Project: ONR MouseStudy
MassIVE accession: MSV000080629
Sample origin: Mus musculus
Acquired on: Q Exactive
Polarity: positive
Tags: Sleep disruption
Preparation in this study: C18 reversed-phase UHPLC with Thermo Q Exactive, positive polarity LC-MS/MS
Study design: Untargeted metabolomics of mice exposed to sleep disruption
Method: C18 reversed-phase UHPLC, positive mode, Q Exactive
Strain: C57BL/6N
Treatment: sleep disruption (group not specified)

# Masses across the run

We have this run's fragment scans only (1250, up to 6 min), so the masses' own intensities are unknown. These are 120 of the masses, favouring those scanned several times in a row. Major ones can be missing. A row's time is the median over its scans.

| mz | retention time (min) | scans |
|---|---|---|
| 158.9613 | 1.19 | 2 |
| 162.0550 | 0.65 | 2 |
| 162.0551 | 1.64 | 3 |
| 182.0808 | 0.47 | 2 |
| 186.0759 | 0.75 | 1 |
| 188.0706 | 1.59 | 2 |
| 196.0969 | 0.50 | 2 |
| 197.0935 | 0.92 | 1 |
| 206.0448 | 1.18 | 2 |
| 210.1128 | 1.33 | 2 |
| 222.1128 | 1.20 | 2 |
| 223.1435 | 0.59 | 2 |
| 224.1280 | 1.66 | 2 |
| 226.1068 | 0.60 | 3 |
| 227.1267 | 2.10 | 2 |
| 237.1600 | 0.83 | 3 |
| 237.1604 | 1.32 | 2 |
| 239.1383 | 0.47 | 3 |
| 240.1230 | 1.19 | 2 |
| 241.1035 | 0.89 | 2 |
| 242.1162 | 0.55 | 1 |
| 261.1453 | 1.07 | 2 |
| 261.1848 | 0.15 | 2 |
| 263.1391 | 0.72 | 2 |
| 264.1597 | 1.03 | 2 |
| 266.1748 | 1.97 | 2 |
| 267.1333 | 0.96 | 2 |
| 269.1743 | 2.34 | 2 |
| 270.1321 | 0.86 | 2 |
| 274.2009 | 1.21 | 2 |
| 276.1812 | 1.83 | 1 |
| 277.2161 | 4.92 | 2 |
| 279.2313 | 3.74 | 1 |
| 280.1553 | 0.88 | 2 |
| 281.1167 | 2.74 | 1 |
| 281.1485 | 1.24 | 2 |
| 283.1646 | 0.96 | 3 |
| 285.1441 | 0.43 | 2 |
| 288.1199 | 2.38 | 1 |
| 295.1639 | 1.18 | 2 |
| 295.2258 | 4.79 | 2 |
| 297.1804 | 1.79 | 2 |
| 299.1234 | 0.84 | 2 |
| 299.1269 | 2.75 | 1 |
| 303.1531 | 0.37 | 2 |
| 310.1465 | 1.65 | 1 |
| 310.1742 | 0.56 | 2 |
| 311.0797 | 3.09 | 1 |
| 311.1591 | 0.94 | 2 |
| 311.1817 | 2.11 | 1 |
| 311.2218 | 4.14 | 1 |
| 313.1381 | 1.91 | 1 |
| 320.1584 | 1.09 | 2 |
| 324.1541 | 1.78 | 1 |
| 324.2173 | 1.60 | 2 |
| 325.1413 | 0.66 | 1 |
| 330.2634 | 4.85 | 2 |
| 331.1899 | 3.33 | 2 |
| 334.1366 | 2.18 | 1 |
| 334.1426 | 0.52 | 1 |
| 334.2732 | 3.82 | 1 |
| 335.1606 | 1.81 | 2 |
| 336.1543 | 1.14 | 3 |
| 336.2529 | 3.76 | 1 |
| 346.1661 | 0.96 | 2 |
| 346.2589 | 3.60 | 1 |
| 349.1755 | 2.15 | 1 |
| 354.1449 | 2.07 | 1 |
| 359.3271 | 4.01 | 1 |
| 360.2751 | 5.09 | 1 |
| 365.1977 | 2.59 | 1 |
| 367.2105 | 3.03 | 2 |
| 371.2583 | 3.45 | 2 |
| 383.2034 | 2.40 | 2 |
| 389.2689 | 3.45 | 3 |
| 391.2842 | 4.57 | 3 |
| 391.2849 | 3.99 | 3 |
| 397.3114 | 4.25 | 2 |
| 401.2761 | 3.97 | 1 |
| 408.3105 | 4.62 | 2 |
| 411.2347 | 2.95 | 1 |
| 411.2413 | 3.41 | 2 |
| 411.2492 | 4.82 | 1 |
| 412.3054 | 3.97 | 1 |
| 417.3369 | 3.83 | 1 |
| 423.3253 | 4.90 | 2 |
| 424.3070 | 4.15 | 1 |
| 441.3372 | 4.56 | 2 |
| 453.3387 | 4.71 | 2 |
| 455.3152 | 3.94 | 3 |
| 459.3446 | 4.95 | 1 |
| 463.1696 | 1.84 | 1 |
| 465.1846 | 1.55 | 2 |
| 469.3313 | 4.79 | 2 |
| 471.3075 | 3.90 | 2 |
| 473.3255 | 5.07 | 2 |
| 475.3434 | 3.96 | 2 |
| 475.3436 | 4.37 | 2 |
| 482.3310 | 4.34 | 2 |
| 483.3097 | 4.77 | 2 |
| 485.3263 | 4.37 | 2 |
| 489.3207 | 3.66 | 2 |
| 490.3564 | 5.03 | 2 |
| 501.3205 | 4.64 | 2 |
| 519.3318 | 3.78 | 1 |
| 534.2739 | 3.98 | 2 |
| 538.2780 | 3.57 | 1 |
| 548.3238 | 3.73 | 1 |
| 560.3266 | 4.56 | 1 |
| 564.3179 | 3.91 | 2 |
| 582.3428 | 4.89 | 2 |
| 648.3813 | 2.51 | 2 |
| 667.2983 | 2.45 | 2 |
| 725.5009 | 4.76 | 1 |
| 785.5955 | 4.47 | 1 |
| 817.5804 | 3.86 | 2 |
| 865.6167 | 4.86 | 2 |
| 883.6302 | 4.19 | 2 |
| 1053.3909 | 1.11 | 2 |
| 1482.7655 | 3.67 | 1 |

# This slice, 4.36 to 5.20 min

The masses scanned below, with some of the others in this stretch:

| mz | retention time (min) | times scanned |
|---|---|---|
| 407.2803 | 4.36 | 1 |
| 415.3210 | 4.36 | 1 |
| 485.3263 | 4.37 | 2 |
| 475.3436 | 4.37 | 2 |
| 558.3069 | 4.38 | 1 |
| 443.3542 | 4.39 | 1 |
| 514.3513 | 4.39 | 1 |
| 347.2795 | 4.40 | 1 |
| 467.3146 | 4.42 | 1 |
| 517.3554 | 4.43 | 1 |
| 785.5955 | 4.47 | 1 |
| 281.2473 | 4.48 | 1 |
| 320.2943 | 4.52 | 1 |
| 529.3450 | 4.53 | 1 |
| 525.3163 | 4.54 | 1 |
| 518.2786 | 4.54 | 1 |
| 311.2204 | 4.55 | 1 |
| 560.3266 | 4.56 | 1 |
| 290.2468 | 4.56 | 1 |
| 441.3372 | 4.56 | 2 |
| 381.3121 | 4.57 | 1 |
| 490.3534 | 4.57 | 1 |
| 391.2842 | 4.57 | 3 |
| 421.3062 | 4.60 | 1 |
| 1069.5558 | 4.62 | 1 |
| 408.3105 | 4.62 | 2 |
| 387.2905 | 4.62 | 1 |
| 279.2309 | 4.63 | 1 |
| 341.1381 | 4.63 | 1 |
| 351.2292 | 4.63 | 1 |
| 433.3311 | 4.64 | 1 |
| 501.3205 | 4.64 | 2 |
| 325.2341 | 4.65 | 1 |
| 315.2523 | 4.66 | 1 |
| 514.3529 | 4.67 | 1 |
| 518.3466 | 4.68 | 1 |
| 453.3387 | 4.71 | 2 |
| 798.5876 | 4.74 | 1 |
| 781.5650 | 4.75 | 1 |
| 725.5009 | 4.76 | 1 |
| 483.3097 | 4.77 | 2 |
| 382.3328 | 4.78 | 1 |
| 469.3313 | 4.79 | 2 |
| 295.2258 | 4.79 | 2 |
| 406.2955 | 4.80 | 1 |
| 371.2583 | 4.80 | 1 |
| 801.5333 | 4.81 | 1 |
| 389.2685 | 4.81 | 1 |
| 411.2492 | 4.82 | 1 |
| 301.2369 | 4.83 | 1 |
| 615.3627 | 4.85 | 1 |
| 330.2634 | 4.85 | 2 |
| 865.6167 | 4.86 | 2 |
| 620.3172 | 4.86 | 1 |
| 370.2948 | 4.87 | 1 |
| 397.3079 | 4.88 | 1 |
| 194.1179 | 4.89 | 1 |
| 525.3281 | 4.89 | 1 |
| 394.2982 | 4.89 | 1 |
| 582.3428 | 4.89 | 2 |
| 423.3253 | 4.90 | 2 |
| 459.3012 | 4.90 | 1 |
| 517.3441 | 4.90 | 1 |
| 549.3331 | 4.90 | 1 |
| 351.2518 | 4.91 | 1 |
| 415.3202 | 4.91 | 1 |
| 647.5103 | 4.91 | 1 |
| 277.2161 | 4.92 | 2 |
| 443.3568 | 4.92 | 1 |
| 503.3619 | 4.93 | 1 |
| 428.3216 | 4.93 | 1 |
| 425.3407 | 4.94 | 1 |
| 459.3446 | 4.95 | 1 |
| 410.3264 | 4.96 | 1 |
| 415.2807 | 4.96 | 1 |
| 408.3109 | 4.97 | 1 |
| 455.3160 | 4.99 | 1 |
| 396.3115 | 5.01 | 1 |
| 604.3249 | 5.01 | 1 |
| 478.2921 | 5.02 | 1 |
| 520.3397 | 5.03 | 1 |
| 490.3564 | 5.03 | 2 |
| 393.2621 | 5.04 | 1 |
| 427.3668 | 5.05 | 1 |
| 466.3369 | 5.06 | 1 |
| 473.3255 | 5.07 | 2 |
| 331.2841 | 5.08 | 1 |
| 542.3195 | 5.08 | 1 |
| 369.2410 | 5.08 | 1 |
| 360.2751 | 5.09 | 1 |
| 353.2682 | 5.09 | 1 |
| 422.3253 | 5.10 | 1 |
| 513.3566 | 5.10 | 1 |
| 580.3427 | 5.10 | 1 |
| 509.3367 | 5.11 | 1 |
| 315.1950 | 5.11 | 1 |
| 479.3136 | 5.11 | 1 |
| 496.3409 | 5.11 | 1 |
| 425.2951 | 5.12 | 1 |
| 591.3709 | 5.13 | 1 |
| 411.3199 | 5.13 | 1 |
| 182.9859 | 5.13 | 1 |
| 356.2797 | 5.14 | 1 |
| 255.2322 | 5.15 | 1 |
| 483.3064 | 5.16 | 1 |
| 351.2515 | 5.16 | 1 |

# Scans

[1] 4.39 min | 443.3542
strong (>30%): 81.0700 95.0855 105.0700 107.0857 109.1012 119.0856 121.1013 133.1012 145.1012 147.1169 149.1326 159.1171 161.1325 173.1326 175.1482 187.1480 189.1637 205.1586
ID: Ion formula C29H47O3+; adduct and structure open. A better scan would help confirm this. (p = 0.97).
Peaks:
205.1586 C14H21O+
189.1637 C14H21+
187.1480 C14H19+
175.1482 C13H19+
173.1326 C13H17+
161.1325 C12H17+
159.1171 C12H15+
149.1326 C11H17+
147.1169 C11H15+
145.1012 C11H13+
119.0856 C9H11+
109.1012 C8H13+
107.0857 C8H11+
105.0700 C8H9+
95.0855 C7H11+
81.0700 C6H9+

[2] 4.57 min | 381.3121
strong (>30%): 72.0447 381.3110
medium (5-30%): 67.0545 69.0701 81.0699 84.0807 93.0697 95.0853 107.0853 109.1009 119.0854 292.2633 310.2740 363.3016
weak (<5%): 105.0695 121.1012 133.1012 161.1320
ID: Tentative composition C22H41N2O3+. (p = 0.69).
Peaks:
381.3110 C22H41N2O3+ (precursor)
363.3016 C22H39N2O2+ (H2O lost)
310.2740 C19H36NO2+ (C3H5NO lost)
292.2633 C19H34NO+ (C3H7NO2 lost)
161.1320 C12H17+
119.0854 C9H11+
109.1009 C8H13+
107.0853 C8H11+
105.0695 C8H9+
95.0853 C7H11+
93.0697 C7H9+
84.0807 C5H10N+
81.0699 C6H9+
72.0447 C3H6NO+
69.0701 C5H9+
67.0545 C5H7+

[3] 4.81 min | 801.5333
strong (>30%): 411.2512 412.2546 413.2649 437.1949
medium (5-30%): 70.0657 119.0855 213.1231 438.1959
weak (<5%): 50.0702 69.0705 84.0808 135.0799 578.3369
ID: Low-mass fragments fit 119.0855 C9H11+, 70.0657 C4H8N+.

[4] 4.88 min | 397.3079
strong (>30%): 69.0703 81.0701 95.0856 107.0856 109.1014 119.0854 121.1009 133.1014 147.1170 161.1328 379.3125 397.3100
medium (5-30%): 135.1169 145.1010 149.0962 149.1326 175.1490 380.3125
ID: Low-mass fragments fit 161.1328 C12H17+, 149.1326 C11H17+, 147.1170 C11H15+, 145.1010 C11H13+, 135.1169 C10H15+, 119.0854 C9H11+, 109.1014 C8H13+, 107.0856 C8H11+, 95.0856 C7H11+, 81.0701 C6H9+, 69.0703 C5H9+.

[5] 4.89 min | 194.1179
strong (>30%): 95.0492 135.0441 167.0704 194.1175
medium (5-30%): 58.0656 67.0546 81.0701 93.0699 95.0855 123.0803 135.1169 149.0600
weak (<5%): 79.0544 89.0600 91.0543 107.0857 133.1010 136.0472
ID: Ion formula C11H16NO2+; adduct and structure open. (p = 0.97).
Peaks:
194.1175 C11H16NO2+ (precursor)
149.0600 C9H9O2+ (C2H7N lost)
135.1169 C10H15+ (CHNO2 lost)
135.0441 C8H7O2+ (C3H9N lost)
123.0803 C8H11O+ (C3H5NO lost)
107.0857 C8H11+ (C3H5NO2 lost)
95.0855 C7H11+ (C4H5NO2 lost)
95.0492 C6H7O+ (C5H9NO lost)
93.0699 C7H9+ (C4H7NO2 lost)
91.0543 C7H7+ (C4H9NO2 lost)
81.0701 C6H9+ (C5H7NO2 lost)
79.0544 C6H7+ (C5H9NO2 lost)
67.0546 C5H7+ (C6H9NO2 lost)
58.0656 C3H8N+ (C8H8O2 lost)

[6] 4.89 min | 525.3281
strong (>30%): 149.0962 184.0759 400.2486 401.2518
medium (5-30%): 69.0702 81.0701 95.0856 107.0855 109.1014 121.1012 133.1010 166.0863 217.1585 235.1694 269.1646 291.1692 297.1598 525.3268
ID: Low-mass fragments fit 109.1014 C8H13+, 107.0855 C8H11+, 95.0856 C7H11+, 81.0701 C6H9+, 69.0702 C5H9+.

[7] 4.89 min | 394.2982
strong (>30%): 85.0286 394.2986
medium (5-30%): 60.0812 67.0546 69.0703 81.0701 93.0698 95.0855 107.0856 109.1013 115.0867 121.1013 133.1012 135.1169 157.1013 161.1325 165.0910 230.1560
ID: Low-mass fragments fit 161.1325 C12H17+, 157.1013 C12H13+, 135.1169 C10H15+, 115.0867 C5H11N2O+, 109.1013 C8H13+, 107.0856 C8H11+, 95.0855 C7H11+, 93.0698 C7H9+, 85.0286 C4H5O2+, 81.0701 C6H9+, 69.0703 C5H9+, 67.0546 C5H7+, 60.0812 C3H10N+. Possible markers: 85.0286 (the acylcarnitine marker). Formula candidates: C20H44NO4S+ 0.12.

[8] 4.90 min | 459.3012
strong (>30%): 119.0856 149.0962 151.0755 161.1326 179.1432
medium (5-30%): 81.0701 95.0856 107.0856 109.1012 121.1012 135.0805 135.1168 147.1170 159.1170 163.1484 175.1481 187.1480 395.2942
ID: Low-mass fragments fit 163.1484 C12H19+, 161.1326 C12H17+, 159.1170 C12H15+, 147.1170 C11H15+, 135.1168 C10H15+, 119.0856 C9H11+, 109.1012 C8H13+, 107.0856 C8H11+, 95.0856 C7H11+, 81.0701 C6H9+. Formula candidates: C30H39N2O2+ 0.24.

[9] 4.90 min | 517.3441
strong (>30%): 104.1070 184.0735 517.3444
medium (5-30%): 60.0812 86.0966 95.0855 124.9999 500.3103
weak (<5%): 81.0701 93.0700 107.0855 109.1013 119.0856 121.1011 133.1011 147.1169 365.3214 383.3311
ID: Low-mass fragments fit 104.1070 C5H14NO+, 95.0855 C7H11+, 86.0966 C5H12N+, 60.0812 C3H10N+. Possible markers: 104.1070 (choline).

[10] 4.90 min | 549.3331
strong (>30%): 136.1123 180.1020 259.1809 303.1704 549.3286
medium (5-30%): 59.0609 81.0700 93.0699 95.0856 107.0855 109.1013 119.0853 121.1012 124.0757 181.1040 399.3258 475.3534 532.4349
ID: Low-mass fragments fit 136.1123 C9H14N+, 119.0853 C9H11+, 109.1013 C8H13+, 107.0855 C8H11+, 95.0856 C7H11+, 93.0699 C7H9+, 81.0700 C6H9+, 59.0609 C2H7N2+. Formula candidates: C33H45N2O5+ 0.18.

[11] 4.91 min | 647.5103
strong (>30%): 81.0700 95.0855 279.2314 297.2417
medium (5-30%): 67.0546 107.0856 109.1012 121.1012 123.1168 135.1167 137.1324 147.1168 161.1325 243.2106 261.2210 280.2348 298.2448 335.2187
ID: Tentative composition C36H71O9+. This ion alone may not settle the call. (p = 0.85).
Peaks:
297.2417 C18H33O3+
279.2314 C18H31O2+
261.2210 C18H29O+
243.2106 C18H27+
161.1325 C12H17+
147.1168 C11H15+
137.1324 C10H17+
135.1167 C10H15+
123.1168 C9H15+
109.1012 C8H13+
107.0856 C8H11+
95.0855 C7H11+
81.0700 C6H9+
67.0546 C5H7+

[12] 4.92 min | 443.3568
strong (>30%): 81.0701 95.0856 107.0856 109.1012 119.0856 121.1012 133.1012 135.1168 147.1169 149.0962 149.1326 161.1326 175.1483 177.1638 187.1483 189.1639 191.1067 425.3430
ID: Low-mass fragments fit 161.1326 C12H17+, 149.1326 C11H17+, 147.1169 C11H15+, 135.1168 C10H15+, 119.0856 C9H11+, 109.1012 C8H13+, 107.0856 C8H11+, 95.0856 C7H11+, 81.0701 C6H9+. Formula candidates: C26H51O3S+ 0.21.

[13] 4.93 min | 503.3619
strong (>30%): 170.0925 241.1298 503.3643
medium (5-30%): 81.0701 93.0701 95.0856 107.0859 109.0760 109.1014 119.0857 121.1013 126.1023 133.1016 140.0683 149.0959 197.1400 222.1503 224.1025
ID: Low-mass fragments fit 126.1023 C6H12N3+, 119.0857 C9H11+, 109.1014 C8H13+, 109.0760 C6H9N2+, 107.0859 C8H11+, 95.0856 C7H11+, 93.0701 C7H9+, 81.0701 C6H9+.

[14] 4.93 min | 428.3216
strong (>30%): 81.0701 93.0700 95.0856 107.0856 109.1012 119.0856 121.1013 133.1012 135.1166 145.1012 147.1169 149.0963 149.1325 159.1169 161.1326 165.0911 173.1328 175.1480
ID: Low-mass fragments fit 173.1328 C13H17+, 161.1326 C12H17+, 159.1169 C12H15+, 149.1325 C11H17+, 147.1169 C11H15+, 145.1012 C11H13+, 135.1166 C10H15+, 119.0856 C9H11+, 109.1012 C8H13+, 107.0856 C8H11+, 95.0856 C7H11+, 93.0700 C7H9+, 81.0701 C6H9+.

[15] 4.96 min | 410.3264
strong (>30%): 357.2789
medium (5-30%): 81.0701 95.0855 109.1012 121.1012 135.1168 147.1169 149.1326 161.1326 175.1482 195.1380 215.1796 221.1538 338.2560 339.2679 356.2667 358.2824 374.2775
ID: [M+NH4]+, C24H40O4, CC(CCC(=O)O)C1CCC2C3CCC4CC(O)CCC4(C)C3CC(O)C12C, Deoxycholic acid [level 2] Ambiguous: ChenoDeoxyCholic acid (CC(CCC(=O)O)C1CCC2C3C(O)CC4CC(O)CCC4(C)C3CCC12C) fits too.
Peaks:
357.2789 C24H37O2+ (2 H2O + NH3 lost)
339.2679 C24H35O+
221.1538 C14H21O2+ (C10H23NO2 lost)
215.1796 C16H23+
195.1380 C12H19O2+
175.1482 C13H19+
161.1326 C12H17+
149.1326 C11H17+
147.1169 C11H15+
135.1168 C10H15+
109.1012 C8H13+
95.0855 C7H11+
81.0701 C6H9+

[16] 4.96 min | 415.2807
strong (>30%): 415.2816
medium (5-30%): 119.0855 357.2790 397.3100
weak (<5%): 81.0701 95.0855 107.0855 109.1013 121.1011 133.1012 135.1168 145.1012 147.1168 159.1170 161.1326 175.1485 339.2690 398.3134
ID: Elutes with scan 15, and the two masses fit one molecule, C24H40O4, as [M+NH4]+ there and [M+Na]+ here. [M+Na]+ of C24H40O4; probably Deoxycholic acid, CC(CCC(=O)O)C1CCC2C3CCC4CC(O)CCC4(C)C3CC(O)C12C or a near isomer. (p = 0.81). Class: Steroids and steroid derivatives.
Candidates for C24H40O4 [M+Na]+, with the chance of each:
Deoxycholic acid, CC(CCC(=O)O)C1CCC2C3CCC4CC(O)CCC4(C)C3CC(O)C12C 0.11
1beta,3alpha-Dihydroxy-5beta-cholan-24-oic Acid, CC(CCC(=O)O)C1CCC2C3CCC4CC(O)CC(O)C4(C)C3CCC12C 0.10
CC(CCC(=O)O)C1CCC2C3CCC4CC(O)CCC4(C)C3C(O)CC12C 0.09
COC(=O)CC(C)C1CCC2C3C(O)CC4CC(O)CCC4(C)C3CCC12C 0.06
CC(CCC(=O)O)C1CCC2C3C(CCC12C)C1(C)CCCCC1CC3(O)O 0.06
something else 0.58
Peaks:
415.2816 C24H40NaO4+ (precursor)
357.2790 C24H37O2+
339.2690 C24H35O+
175.1485 C13H19+
161.1326 C12H17+
159.1170 C12H15+
147.1168 C11H15+
145.1012 C11H13+
135.1168 C10H15+
119.0855 C9H11+
109.1013 C8H13+
107.0855 C8H11+
95.0855 C7H11+
81.0701 C6H9+

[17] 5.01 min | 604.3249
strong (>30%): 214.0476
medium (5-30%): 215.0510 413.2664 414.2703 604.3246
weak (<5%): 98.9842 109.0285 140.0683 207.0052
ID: Tentative composition C34H47NNaO7+. (p = 0.64).
Candidates for C34H47NO7 [M+Na]+, with the chance of each:
CC(CCC(=O)O)C1CCC2C3C(O)CC4CC(OC(=O)CC5C(=O)Nc6ccccc65)CCC4(C)C3CC(O)C12C (in silico) 0.23
something else 0.77
Peaks:
604.3246 C34H47NNaO7+ (precursor)
214.0476 C10H9NNaO3+

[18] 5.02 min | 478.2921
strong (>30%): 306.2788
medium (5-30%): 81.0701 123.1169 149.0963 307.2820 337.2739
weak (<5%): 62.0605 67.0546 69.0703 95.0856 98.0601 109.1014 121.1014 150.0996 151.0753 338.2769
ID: Likely formula C23H44NO7P ([M+H]+, ion C23H45NO7P+). (p = 0.90).
Candidates for C23H44NO7P [M+H]+, with the chance of each:
GP-NAE 18:2, CCCCCC=CCC=CCCCCCCCC(=O)NCCOP(=O)(O)OCC(O)CO 0.48
CCCCCC=CCC=CCCCCCCCC(=O)C(CN)OP(=O)(O)OCC(O)CO 0.05
something else 0.47
Peaks:
337.2739 C21H37O3+ (C2H8NO4P lost)
306.2788 C20H36NO+ (C3H9O6P lost)
149.0963 C10H13O+
123.1169 C9H15+
95.0856 C7H11+
81.0701 C6H9+
62.0605 C2H8NO+

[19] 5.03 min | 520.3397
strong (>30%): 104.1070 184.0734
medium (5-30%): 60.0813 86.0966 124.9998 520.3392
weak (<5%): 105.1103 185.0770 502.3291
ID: Level 3: LPC 18:2 | C26H50NO7P | [M+H]+.
Peaks:
520.3392 C26H51NO7P+ (precursor)
184.0734 C5H15NO4P+
124.9998 C2H6O4P+
104.1070 C5H14NO+
86.0966 C5H12N+
60.0813 C3H10N+

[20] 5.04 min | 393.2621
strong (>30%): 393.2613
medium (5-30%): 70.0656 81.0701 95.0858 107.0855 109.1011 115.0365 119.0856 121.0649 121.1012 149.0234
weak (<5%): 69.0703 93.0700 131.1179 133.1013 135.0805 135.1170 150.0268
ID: Low-mass fragments fit 135.1170 C10H15+, 119.0856 C9H11+, 109.1011 C8H13+, 107.0855 C8H11+, 95.0858 C7H11+, 93.0700 C7H9+, 81.0701 C6H9+, 70.0656 C4H8N+, 69.0703 C5H9+. Possible markers: 70.0656 (proline immonium).

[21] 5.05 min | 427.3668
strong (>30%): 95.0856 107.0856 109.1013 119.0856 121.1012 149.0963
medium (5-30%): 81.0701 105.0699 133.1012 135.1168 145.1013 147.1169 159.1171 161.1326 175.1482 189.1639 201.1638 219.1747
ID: Formula candidates: C28H47N2O+ 0.85. The first would be C28H46N2O as [M+H]+. Assuming C28H47N2O+: fragments: 219.1747 C15H23O+, 201.1638 C15H21+, 189.1639 C14H21+, 175.1482 C13H19+, 161.1326 C12H17+, 159.1171 C12H15+, 149.0963 C10H13O+, 147.1169 C11H15+, 145.1013 C11H13+, 135.1168 C10H15+, 119.0856 C9H11+, 109.1013 C8H13+, 107.0856 C8H11+, 105.0699 C8H9+, 95.0856 C7H11+, 81.0701 C6H9+.

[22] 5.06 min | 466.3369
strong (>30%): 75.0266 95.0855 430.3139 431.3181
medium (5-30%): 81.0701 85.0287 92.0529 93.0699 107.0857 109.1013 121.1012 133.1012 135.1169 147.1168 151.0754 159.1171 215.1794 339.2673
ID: Tentatively CSCCNC(=O)CCC(C)C1CCC2C3CCC4CC(O)CCC4(C)C3CC(O)C12C or a related isomer (C27H47NO3S, [M+H]+). (p = 0.51). Class: Steroids and steroid derivatives. A better scan would help confirm this.
Candidates for C27H47NO3S [M+H]+, with the chance of each:
CSCCNC(=O)CCC(C)C1CCC2C3CCC4CC(O)CCC4(C)C3CC(O)C12C 0.35
CSCCNC(=O)CCC(C)C1CCC2C3C(O)CC4CC(O)CCC4(C)C3CCC12C 0.15
something else 0.50
Peaks:
430.3139 C27H44NOS+ (2 H2O lost)
339.2673 C24H35O+
215.1794 C16H23+
159.1171 C12H15+
151.0754 C9H11O2+
147.1168 C11H15+
135.1169 C10H15+
109.1013 C8H13+
107.0857 C8H11+
95.0855 C7H11+
93.0699 C7H9+
92.0529 C3H10NS+
85.0287 C4H5O2+
81.0701 C6H9+
75.0266 C3H7S+

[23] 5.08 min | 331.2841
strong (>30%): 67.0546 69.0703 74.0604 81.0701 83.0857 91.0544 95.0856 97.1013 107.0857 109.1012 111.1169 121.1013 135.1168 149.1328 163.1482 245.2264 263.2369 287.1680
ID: Ion formula C19H39O4+; adduct and structure open. (p = 1.00).
Peaks:
263.2369 C18H31O+
245.2264 C18H29+
163.1482 C12H19+
149.1328 C11H17+
135.1168 C10H15+
111.1169 C8H15+
109.1012 C8H13+
107.0857 C8H11+
97.1013 C7H13+
95.0856 C7H11+
91.0544 C7H7+
83.0857 C6H11+
81.0701 C6H9+
69.0703 C5H9+
67.0546 C5H7+

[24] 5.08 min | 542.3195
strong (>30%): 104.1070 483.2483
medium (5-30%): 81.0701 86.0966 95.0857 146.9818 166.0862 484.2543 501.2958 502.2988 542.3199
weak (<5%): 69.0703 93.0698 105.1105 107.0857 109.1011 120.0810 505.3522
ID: Comes out with scan 19, and together they fit one molecule, C26H50NO7P, as [M+H]+ there and [M+Na]+ here. So this ion is probably C26H50NNaO7P+.
Peaks:
542.3199 C26H50NNaO7P+ (precursor)
483.2483 C23H41NaO7P+ (C3H9N lost)
166.0862 C9H12NO2+
146.9818 C2H5NaO4P+
120.0810 C8H10N+
104.1070 C5H14NO+
95.0857 C7H11+
86.0966 C5H12N+
81.0701 C6H9+

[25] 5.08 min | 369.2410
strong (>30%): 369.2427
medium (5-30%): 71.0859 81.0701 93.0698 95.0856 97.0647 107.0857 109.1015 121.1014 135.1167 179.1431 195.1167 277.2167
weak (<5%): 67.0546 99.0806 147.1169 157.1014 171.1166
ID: Tentative composition C24H33O3+. (p = 0.74).
Peaks:
369.2427 C24H33O3+ (precursor)
277.2167 C18H29O2+ (C6H4O lost)
195.1167 C15H15+ (C9H18O3 lost)
179.1431 C12H19O+ (C12H14O2 lost)
171.1166 C13H15+ (C11H18O3 lost)
157.1014 C12H13+
147.1169 C11H15+
135.1167 C10H15+
109.1015 C8H13+
107.0857 C8H11+
99.0806 C6H11O+
97.0647 C6H9O+
95.0856 C7H11+
93.0698 C7H9+
81.0701 C6H9+
71.0859 C5H11+
67.0546 C5H7+

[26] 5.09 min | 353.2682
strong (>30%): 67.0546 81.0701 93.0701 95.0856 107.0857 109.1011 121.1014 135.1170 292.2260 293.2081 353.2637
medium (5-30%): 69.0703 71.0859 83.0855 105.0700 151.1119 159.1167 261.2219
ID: Low-mass fragments fit 135.1170 C10H15+, 109.1011 C8H13+, 107.0857 C8H11+, 105.0700 C8H9+, 95.0856 C7H11+, 93.0701 C7H9+, 83.0855 C6H11+, 81.0701 C6H9+, 71.0859 C5H11+, 69.0703 C5H9+, 67.0546 C5H7+.

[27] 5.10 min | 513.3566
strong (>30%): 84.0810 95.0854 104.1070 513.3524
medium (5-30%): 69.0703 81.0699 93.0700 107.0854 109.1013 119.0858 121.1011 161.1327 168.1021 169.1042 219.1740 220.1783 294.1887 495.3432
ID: Low-mass fragments fit 161.1327 C12H17+, 119.0858 C9H11+, 109.1013 C8H13+, 107.0854 C8H11+, 104.1070 C5H14NO+, 95.0854 C7H11+, 93.0700 C7H9+, 84.0810 C5H10N+, 81.0699 C6H9+, 69.0703 C5H9+. Possible markers: 104.1070 (choline), 84.0810 (lysine or pipecolate immonium). Formula candidates: C27H49N2O7+ 0.13.

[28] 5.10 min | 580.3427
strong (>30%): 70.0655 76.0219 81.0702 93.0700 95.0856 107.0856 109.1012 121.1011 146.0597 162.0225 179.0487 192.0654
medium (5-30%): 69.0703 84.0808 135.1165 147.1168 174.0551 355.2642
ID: Likely formula C30H49N3O6S ([M+H]+, ion C30H50N3O6S+). A better scan would help confirm this. (p = 0.83).
Candidates for C30H49N3O6S [M+H]+, with the chance of each:
CC(C)=CCCC(C)=CCCC(C)=CCCC(C)=CCSCC(NC(=O)CCC(N)C(=O)O)C(=O)NCC(=O)O 0.38
CC(C)=CCCC(C)=CCCC(C)=CCCC(C)=CCNC(CCC(=O)NC(CS)C(=O)NCC(=O)O)C(=O)O 0.12
something else 0.50
Peaks:
355.2642 C24H35O2+
192.0654 C10H10NO3+
174.0551 C10H8NO2+
162.0225 C5H8NO3S+
147.1168 C11H15+
146.0597 C9H8NO+
135.1165 C10H15+
109.1012 C8H13+
107.0856 C8H11+
95.0856 C7H11+
93.0700 C7H9+
84.0808 C5H10N+
81.0702 C6H9+
76.0219 C2H6NS+
70.0655 C4H8N+
69.0703 C5H9+

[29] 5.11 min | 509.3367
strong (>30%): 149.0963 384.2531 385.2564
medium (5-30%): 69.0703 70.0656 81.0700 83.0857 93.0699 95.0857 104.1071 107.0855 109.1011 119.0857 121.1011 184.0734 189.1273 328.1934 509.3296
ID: Low-mass fragments fit 119.0857 C9H11+, 109.1011 C8H13+, 107.0855 C8H11+, 104.1071 C5H14NO+, 95.0857 C7H11+, 93.0699 C7H9+, 83.0857 C6H11+, 81.0700 C6H9+, 70.0656 C4H8N+, 69.0703 C5H9+.

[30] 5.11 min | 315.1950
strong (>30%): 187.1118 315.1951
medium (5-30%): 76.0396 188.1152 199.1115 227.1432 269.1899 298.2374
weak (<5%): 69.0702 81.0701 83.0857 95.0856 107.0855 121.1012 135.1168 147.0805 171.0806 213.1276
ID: Tentatively CC(C)c1ccc2c(c1)C(=O)CC1C(C)(C(=O)O)CCCC21C (C20H26O3, [M+H]+). (p = 0.65).
Candidates for C20H26O3 [M+H]+, with the chance of each:
CC(C)c1ccc2c(c1)C(=O)CC1C(C)(C(=O)O)CCCC21C 0.65
CC(C)c1ccc2c(c1)C(=O)CC1C(C)(C)CCCC21C(=O)O 0.06
CC(C)c1ccc2c(c1)C(=O)CC1C(C)(OC=O)CCCC21C 0.05
CC(C)c1ccc2c(c1)CC(=O)C1C(C)(C(=O)O)CCCC21C 0.04
CC(C)c1ccc2c(c1)C(=O)CC1(C)C(C(=O)O)CCCC21C 0.04
something else 0.16
Peaks:
315.1951 C20H27O3+ (precursor)
269.1899 C19H25O+ (CH2O2 lost)
227.1432 C16H19O+ (C4H8O2 lost)
213.1276 C15H17O+ (C5H10O2 lost)
199.1115 C14H15O+ (C6H12O2 lost)
187.1118 C13H15O+ (C7H12O2 lost)
81.0701 C6H9+

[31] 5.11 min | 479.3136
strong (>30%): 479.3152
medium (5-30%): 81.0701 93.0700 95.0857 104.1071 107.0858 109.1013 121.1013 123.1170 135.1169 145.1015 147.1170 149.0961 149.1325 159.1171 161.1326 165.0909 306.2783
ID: Low-mass fragments fit 161.1326 C12H17+, 159.1171 C12H15+, 149.1325 C11H17+, 147.1170 C11H15+, 145.1015 C11H13+, 135.1169 C10H15+, 123.1170 C9H15+, 109.1013 C8H13+, 107.0858 C8H11+, 104.1071 C5H14NO+, 95.0857 C7H11+, 93.0700 C7H9+, 81.0701 C6H9+. Possible markers: 104.1071 (choline).

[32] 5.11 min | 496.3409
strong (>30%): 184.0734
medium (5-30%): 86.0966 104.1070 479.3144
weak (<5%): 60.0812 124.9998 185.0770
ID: Level 3: LPC 16:0 | C24H50NO7P | [M+H]+. The spectrum gives chain length, not branching or attachment site.
Peaks:
479.3144 C24H48O7P+ (NH3 lost)
184.0734 C5H15NO4P+
124.9998 C2H6O4P+
104.1070 C5H14NO+
86.0966 C5H12N+

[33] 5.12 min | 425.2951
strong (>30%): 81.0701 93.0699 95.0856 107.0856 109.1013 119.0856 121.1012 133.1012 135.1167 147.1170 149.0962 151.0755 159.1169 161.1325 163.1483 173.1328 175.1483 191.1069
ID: Low-mass fragments fit 173.1328 C13H17+, 163.1483 C12H19+, 161.1325 C12H17+, 159.1169 C12H15+, 147.1170 C11H15+, 135.1167 C10H15+, 119.0856 C9H11+, 109.1013 C8H13+, 107.0856 C8H11+, 95.0856 C7H11+, 93.0699 C7H9+, 81.0701 C6H9+.

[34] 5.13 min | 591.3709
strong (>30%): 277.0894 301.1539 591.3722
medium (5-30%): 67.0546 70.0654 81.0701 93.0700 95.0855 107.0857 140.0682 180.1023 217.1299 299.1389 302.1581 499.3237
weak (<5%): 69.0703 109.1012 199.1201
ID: Low-mass fragments fit 109.1012 C8H13+, 107.0857 C8H11+, 95.0855 C7H11+, 93.0700 C7H9+, 81.0701 C6H9+, 70.0654 C4H8N+, 69.0703 C5H9+, 67.0546 C5H7+. Possible markers: 70.0654 (proline immonium).

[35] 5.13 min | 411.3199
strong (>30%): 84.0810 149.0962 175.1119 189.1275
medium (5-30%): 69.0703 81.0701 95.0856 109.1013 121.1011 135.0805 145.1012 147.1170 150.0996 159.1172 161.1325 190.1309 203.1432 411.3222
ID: Low-mass fragments fit 161.1325 C12H17+, 159.1172 C12H15+, 147.1170 C11H15+, 145.1012 C11H13+, 109.1013 C8H13+, 95.0856 C7H11+, 84.0810 C5H10N+, 81.0701 C6H9+, 69.0703 C5H9+. Possible markers: 84.0810 (lysine or pipecolate immonium). Formula candidates: C23H43N2O4+ 0.30.

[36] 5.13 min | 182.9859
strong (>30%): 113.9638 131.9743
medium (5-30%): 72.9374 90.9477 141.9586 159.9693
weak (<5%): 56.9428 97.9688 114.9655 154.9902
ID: Reads as inorganic or metal-containing ion. (p = 0.80)

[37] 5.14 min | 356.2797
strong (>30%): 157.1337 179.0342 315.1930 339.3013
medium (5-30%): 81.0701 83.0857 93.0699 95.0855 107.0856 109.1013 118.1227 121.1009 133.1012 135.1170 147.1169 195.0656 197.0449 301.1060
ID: Tentative composition C20H38NO4+.

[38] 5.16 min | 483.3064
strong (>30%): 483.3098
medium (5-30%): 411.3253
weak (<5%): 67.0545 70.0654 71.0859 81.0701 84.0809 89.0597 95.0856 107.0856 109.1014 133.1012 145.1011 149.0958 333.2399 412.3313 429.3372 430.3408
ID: Low-mass fragments fit 145.1011 C11H13+, 109.1014 C8H13+, 107.0856 C8H11+, 95.0856 C7H11+, 89.0597 C4H9O2+, 84.0809 C5H10N+, 81.0701 C6H9+, 71.0859 C5H11+, 70.0654 C4H8N+, 67.0545 C5H7+. Possible markers: 89.0597 (polyethylene glycol unit), 84.0809 (lysine or pipecolate immonium), 70.0654 (proline immonium).

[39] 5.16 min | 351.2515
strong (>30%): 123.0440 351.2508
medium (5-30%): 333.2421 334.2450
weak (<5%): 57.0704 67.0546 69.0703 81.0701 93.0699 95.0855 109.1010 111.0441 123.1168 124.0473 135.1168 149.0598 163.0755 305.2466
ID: Tentative composition C21H35O4+. A better scan would help confirm this. (p = 0.83).
Peaks:
351.2508 C21H35O4+ (precursor)
333.2421 C21H33O3+ (H2O lost)
305.2466 C20H33O2+ (CH2O2 lost)
163.0755 C10H11O2+ (C11H24O2 lost)
149.0598 C9H9O2+
123.1168 C9H15+
123.0440 C7H7O2+
111.0441 C6H7O2+
109.1010 C8H13+
95.0855 C7H11+
93.0699 C7H9+
81.0701 C6H9+
69.0703 C5H9+
67.0546 C5H7+
57.0704 C4H9+

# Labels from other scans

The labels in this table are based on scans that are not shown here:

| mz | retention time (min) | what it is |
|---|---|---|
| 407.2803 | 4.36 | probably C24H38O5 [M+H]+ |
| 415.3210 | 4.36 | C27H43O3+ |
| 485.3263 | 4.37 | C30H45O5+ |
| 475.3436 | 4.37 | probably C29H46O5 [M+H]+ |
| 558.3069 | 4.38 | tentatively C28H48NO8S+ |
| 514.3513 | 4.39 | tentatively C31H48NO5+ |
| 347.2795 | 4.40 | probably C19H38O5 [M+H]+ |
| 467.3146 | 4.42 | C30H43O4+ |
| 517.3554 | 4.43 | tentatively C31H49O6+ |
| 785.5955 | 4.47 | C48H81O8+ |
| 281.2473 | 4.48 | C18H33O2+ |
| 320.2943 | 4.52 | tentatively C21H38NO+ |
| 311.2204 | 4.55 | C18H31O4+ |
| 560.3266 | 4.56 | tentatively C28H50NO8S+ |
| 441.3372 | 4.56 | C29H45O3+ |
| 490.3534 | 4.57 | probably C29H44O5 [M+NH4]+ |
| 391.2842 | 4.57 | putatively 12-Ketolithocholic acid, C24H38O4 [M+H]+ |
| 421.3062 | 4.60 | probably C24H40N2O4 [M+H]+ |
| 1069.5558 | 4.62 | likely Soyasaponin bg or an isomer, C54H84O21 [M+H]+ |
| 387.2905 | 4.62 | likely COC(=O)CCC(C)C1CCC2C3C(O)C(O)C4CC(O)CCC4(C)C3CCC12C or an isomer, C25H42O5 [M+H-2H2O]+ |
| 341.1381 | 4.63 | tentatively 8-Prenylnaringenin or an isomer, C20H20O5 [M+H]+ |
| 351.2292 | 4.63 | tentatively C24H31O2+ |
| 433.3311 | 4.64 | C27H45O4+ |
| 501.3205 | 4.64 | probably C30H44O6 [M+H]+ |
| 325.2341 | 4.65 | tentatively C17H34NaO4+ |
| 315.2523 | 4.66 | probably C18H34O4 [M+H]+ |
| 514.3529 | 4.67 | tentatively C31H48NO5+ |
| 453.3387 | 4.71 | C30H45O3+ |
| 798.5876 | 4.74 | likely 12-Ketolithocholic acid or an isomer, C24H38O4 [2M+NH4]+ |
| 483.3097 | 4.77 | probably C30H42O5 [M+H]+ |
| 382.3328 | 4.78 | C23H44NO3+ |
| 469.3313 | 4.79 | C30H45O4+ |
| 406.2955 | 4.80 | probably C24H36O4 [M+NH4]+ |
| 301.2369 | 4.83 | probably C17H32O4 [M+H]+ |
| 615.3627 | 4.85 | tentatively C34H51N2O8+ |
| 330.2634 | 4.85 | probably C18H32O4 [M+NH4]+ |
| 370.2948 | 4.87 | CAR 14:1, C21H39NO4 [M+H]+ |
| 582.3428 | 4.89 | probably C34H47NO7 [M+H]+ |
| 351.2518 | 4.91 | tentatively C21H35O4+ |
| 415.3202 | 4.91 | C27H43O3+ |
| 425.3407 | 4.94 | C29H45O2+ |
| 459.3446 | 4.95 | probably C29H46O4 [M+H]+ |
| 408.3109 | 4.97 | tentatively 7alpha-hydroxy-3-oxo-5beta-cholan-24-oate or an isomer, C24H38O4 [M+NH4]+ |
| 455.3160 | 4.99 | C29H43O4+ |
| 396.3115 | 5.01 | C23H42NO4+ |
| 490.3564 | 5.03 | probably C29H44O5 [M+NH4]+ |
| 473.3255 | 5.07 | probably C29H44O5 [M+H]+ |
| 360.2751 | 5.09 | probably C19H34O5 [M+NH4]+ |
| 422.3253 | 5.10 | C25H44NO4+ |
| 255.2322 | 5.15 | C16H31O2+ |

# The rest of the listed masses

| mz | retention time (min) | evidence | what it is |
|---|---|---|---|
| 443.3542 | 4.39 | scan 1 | probably C29H47O3+ |
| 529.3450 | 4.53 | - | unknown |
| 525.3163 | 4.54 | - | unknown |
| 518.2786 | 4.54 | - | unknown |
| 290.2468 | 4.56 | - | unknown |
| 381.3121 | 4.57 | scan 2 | tentatively C22H41N2O3+ |
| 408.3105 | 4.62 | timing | probably [M+NH4]+ of the molecule that gives 391.2842 (putatively 12-Ketolithocholic acid) |
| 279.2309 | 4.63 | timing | probably [M+H-2H2O]+ of the molecule that gives 315.2523 (C18H34O4) |
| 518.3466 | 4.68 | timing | probably [M+NH4]+ of the molecule that gives 501.3205 (C30H44O6) |
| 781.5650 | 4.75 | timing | probably [2M+H]+ of the molecule that gives 798.5876 (likely 12-Ketolithocholic acid or an isomer) |
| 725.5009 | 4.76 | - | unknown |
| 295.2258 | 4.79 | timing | probably [M+H-H2O]+ of the molecule that gives 330.2634 (C18H32O4) |
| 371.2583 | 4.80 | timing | probably [M+H-H2O]+ of the molecule that gives 406.2955 (C24H36O4) |
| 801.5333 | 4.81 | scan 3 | unknown |
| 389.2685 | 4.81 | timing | probably [M+H]+ of the molecule that gives 406.2955 (C24H36O4) |
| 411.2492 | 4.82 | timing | probably [M+Na]+ of the molecule that gives 406.2955 (C24H36O4) |
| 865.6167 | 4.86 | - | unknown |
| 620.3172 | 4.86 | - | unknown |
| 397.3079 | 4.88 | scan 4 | unknown |
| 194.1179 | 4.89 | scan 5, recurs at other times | C11H16NO2+ (perhaps background, or a peak's tail) |
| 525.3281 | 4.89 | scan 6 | unknown |
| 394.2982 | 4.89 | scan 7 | unknown |
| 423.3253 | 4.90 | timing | probably [M+H-2H2O]+ of the molecule that gives 459.3446 (C29H46O4) |
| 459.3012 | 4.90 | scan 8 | unknown |
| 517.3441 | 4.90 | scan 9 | unknown |
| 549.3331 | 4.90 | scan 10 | unknown |
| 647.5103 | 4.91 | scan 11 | tentatively C36H71O9+ |
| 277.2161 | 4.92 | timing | probably [M+H-2H2O]+ of the molecule that gives 330.2634 (C18H32O4) |
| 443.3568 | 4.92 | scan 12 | unknown |
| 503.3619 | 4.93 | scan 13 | unknown |
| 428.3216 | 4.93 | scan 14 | unknown |
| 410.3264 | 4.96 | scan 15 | putatively Deoxycholic acid or an isomer, C24H40O4 [M+NH4]+ |
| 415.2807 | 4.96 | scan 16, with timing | probably [M+Na]+ of the molecule that gives 410.3264 (putatively Deoxycholic acid or an isomer) |
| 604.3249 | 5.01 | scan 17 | tentatively C34H47NNaO7+ |
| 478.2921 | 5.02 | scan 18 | probably C23H44NO7P [M+H]+ |
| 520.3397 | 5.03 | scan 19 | LPC 18:2, C26H50NO7P [M+H]+ |
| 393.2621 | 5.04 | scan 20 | unknown |
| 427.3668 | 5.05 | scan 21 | unknown |
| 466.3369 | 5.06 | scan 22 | tentatively CSCCNC(=O)CCC(C)C1CCC2C3CCC4CC(O)CCC4(C)C3CC(O)C12C or an isomer, C27H47NO3S [M+H]+ |
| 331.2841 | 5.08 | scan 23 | C19H39O4+ |
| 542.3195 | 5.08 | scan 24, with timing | probably [M+Na]+ of the molecule that gives 520.3397 (LPC 18:2) |
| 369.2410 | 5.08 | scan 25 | tentatively C24H33O3+ |
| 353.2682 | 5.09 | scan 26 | unknown |
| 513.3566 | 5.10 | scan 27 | unknown |
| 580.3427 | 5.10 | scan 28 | probably C30H49N3O6S [M+H]+ |
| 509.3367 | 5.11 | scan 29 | unknown |
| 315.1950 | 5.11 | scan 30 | tentatively CC(C)c1ccc2c(c1)C(=O)CC1C(C)(C(=O)O)CCCC21C, C20H26O3 [M+H]+ |
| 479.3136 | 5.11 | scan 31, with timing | probably [M+H-NH3]+ of the molecule that gives 496.3409 (LPC 16:0) |
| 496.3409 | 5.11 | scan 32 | LPC 16:0, C24H50NO7P [M+H]+ |
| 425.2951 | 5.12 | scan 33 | unknown |
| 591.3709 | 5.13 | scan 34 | unknown |
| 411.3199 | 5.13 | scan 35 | unknown |
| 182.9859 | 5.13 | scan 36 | probably an inorganic or metal-containing ion |
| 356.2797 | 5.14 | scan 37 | tentatively C20H38NO4+ |
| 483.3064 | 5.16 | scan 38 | unknown |
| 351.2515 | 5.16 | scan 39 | tentatively C21H35O4+ |

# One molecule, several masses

- At 4.57 min, 2 masses probably come from one molecule, putatively 12-Ketolithocholic acid (C24H38O4): 391.2842 [M+H]+ and 408.3105 [M+NH4]+.
- At 4.64 min, 2 masses probably come from one molecule, C30H44O6: 501.3205 [M+H]+ and 518.3466 [M+NH4]+.
- At 4.66 min, 2 masses probably come from one molecule, C18H34O4: 315.2523 [M+H]+ and 279.2309 [M+H-2H2O]+.
- At 4.74 min, 2 masses probably come from one molecule, likely 12-Ketolithocholic acid or an isomer (C24H38O4): 798.5876 [2M+NH4]+ and 781.5650 [2M+H]+.
- At 4.80 min, 4 masses probably come from one molecule, C24H36O4: 406.2955 [M+NH4]+, 389.2685 [M+H]+, 411.2492 [M+Na]+ and 371.2583 [M+H-H2O]+.
- At 4.85 min, 3 masses probably come from one molecule, C18H32O4: 330.2634 [M+NH4]+, 295.2258 [M+H-H2O]+ and 277.2161 [M+H-2H2O]+.
- At 4.95 min, 2 masses probably come from one molecule, C29H46O4: 459.3446 [M+H]+ and 423.3253 [M+H-2H2O]+.
- At 4.96 min, 2 masses probably come from one molecule, putatively Deoxycholic acid or an isomer (C24H40O4): 410.3264 [M+NH4]+ and 415.2807 [M+Na]+.
- At 5.03 min, 2 masses probably come from one molecule, LPC 18:2 (C26H50NO7P): 520.3397 [M+H]+ and 542.3195 [M+Na]+.
- At 5.11 min, 2 masses probably come from one molecule, LPC 16:0 (C24H50NO7P): 496.3409 [M+H]+ and 479.3136 [M+H-NH3]+.